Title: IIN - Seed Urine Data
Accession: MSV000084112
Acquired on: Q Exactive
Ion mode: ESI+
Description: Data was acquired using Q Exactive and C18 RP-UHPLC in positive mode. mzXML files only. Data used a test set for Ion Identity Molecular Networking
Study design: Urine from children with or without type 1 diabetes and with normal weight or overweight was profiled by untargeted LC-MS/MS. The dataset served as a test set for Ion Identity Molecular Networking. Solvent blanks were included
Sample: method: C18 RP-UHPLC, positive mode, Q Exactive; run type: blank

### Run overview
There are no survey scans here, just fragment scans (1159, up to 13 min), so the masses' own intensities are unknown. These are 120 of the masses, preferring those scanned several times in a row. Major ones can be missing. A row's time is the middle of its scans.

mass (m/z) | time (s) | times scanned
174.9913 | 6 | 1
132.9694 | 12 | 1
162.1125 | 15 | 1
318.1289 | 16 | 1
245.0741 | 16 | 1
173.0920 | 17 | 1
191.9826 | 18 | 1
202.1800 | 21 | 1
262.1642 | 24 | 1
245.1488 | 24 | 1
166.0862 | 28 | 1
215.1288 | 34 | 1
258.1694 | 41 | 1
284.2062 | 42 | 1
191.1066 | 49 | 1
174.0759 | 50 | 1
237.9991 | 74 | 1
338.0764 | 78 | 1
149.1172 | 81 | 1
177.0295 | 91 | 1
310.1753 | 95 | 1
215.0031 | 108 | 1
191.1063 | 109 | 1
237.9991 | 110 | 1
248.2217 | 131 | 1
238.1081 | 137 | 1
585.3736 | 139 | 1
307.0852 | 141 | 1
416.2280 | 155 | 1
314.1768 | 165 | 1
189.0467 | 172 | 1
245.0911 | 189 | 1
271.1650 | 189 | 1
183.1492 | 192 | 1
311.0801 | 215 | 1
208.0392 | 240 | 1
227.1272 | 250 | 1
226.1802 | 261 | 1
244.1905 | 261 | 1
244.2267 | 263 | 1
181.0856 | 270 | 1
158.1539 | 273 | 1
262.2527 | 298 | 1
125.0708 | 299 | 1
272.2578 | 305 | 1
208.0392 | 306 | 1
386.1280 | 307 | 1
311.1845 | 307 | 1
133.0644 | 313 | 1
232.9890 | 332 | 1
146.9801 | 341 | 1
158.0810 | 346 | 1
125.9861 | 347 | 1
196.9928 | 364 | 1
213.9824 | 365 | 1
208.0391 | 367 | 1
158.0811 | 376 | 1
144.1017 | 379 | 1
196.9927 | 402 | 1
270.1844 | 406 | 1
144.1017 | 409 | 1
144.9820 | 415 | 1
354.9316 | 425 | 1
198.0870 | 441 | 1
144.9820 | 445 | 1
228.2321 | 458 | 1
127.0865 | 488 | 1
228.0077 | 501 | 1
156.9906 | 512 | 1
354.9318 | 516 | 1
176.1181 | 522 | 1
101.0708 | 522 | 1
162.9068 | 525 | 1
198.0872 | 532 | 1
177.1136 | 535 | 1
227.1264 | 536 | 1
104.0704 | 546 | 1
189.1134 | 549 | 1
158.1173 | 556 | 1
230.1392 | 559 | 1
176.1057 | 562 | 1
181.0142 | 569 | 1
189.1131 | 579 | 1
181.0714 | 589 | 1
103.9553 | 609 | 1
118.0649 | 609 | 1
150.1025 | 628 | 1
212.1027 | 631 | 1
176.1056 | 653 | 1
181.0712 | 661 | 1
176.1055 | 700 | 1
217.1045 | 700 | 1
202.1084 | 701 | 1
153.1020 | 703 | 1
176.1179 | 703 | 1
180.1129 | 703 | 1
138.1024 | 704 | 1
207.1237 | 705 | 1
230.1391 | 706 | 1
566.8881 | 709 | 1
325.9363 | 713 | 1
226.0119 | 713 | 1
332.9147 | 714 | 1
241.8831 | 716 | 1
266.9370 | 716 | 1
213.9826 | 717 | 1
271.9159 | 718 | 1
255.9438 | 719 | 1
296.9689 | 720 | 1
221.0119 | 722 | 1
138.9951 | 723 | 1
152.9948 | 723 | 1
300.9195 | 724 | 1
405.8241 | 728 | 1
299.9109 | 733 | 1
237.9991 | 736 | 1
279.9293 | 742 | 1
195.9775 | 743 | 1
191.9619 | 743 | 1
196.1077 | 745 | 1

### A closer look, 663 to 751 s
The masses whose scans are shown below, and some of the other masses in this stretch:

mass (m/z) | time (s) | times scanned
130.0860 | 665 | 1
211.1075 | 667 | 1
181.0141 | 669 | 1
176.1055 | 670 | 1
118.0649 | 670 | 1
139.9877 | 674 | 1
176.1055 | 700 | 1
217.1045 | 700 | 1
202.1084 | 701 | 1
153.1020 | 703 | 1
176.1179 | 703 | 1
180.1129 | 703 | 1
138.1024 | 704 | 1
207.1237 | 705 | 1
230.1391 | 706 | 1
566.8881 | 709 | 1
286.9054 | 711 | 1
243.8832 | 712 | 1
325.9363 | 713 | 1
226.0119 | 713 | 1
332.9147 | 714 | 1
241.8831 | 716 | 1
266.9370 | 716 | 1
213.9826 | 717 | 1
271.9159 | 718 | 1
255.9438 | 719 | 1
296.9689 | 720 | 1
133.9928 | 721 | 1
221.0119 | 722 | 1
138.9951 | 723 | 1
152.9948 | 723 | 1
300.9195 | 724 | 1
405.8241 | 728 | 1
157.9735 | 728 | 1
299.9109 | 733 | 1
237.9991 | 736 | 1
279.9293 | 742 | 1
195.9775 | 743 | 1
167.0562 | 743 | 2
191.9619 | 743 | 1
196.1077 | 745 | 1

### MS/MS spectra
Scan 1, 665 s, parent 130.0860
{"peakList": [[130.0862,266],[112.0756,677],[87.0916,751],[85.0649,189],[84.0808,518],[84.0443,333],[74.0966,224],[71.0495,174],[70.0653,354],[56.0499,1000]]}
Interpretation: C6H12NO2+; most likely C6H11NO2 as [M+H]+. No structure assigned.
Peak formulas, by exact mass: 130.0862 C6H12NO2+ (precursor); 112.0756 C6H10NO+ (H2O lost); 85.0649 C5H9O+ (CH3NO lost); 84.0808 C5H10N+ (CH2O2 lost); 84.0443 C4H6NO+ (C2H6O lost); 74.0966 C4H12N+ (C2O2 lost); 71.0495 C4H7O+ (C2H5NO lost); 70.0653 C4H8N+ (C2H4O2 lost); 56.0499 C3H6N+ (C3H6O2 lost)

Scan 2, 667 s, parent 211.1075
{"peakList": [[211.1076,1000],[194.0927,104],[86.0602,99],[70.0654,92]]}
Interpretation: C10H15N2O3+; most likely C10H14N2O3 as [M+H]+. No structure assigned.
Peak formulas, by exact mass: 211.1076 C10H15N2O3+ (precursor); 86.0602 C4H8NO+; 70.0654 C4H8N+
Candidates for C10H14N2O3 [M+H]+, with the chance of each: 43% Cyclic-Pro-hyp, O=C1C2CC(O)CN2C(=O)C2CCCN12; 5% Pelopurin A, O=C1C2CCCN2C(=O)C2(O)CCCN12; 52% other

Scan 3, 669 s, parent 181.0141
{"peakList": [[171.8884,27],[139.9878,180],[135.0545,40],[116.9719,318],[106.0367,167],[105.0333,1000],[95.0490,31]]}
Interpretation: Reads as inorganic or metal-containing ion. This scan alone may not settle the call.

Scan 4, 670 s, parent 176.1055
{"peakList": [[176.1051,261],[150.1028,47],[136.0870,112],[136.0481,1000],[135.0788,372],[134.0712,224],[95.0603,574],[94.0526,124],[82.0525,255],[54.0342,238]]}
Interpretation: Best ion formula, uncertain: C11H14NO+. This spectrum alone may not be enough to confirm it. Some main peaks are unassigned, so the spectrum may be mixed.

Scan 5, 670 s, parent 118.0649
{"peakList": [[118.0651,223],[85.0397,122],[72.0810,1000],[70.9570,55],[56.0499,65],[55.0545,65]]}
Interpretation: Composition C8H8N+; not identified further. This scan alone may not settle the call. Some main peaks are unassigned, so the spectrum may be mixed.

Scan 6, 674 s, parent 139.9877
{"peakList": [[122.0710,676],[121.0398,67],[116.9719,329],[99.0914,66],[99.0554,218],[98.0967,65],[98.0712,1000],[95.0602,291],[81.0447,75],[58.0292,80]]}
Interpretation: No confident match or formula.

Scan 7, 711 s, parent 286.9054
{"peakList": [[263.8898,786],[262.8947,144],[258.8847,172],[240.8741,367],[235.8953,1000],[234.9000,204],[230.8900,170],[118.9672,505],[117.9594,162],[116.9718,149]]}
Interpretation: Reads as inorganic or metal-containing ion.

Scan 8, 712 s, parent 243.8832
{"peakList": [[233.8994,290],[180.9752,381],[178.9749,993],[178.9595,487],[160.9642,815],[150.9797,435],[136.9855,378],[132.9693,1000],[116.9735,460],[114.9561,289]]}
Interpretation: Reads as inorganic or metal-containing ion.

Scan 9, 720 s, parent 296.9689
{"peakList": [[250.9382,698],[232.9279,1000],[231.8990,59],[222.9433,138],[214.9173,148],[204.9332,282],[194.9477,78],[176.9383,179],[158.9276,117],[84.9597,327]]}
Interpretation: Reads as inorganic or metal-containing ion.

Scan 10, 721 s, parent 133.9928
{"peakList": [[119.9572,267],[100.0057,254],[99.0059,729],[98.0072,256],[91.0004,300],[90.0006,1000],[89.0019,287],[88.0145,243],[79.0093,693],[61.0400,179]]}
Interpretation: Mass differences fit H2S to 100.0057.

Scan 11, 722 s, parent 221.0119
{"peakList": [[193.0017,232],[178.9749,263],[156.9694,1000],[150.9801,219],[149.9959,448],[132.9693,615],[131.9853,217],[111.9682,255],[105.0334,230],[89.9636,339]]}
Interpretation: Reads as inorganic or metal-containing ion.

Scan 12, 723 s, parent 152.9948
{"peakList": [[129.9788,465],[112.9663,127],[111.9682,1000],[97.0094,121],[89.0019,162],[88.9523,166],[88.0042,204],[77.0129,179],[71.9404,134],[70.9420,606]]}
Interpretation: Reads as inorganic or metal-containing ion.

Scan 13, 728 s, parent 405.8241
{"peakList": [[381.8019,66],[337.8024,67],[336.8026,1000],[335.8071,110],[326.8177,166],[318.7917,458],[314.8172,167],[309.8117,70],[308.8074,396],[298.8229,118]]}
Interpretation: Reads as inorganic or metal-containing ion.

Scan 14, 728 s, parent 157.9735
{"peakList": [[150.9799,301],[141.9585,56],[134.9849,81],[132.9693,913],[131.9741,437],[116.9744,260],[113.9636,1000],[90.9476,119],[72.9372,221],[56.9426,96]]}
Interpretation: Reads as inorganic or metal-containing ion.

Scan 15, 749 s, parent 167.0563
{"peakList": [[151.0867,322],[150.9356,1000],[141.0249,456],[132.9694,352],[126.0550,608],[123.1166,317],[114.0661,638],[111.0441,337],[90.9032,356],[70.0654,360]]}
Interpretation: Best ion formula, uncertain: C6H7N4O2+. This scan alone may not settle the call. Some main peaks are unassigned, so the spectrum may be mixed.

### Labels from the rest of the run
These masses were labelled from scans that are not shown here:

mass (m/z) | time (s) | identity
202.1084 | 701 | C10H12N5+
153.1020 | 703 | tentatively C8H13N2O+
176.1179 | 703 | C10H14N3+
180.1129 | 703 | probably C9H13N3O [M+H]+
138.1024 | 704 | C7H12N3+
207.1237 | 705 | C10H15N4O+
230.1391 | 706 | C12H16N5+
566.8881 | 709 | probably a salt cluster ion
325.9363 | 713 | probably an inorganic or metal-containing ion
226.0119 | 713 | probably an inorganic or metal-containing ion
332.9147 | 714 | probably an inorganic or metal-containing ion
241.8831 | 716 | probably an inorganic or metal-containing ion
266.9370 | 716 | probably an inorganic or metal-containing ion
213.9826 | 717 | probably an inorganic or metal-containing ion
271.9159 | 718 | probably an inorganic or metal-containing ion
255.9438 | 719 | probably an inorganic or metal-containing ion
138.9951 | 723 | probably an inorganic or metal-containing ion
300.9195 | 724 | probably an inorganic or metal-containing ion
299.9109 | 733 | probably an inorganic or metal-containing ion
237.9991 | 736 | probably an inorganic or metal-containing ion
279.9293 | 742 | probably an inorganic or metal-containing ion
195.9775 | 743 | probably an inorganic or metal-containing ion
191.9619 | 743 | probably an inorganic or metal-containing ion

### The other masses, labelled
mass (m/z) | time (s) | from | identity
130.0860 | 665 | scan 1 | probably C6H11NO2 [M+H]+
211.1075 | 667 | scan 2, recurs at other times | probably C10H14N2O3 [M+H]+ (perhaps background, or a peak's tail)
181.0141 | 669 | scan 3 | probably an inorganic or metal-containing ion
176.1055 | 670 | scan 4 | tentatively C11H14NO+ (the spectrum may be mixed)
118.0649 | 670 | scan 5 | probably C8H8N+ (the spectrum may be mixed)
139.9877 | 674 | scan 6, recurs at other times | unknown (perhaps background, or a peak's tail)
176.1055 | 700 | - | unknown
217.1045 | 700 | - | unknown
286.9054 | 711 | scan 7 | probably an inorganic or metal-containing ion
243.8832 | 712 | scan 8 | probably an inorganic or metal-containing ion
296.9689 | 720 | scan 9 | probably an inorganic or metal-containing ion
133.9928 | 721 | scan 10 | unknown
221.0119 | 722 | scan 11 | probably an inorganic or metal-containing ion
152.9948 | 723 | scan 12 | probably an inorganic or metal-containing ion
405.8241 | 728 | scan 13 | probably an inorganic or metal-containing ion
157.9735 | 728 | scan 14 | probably an inorganic or metal-containing ion
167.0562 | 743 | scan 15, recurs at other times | tentatively C6H7N4O2+ (the spectrum may be mixed) (perhaps background, or a peak's tail)
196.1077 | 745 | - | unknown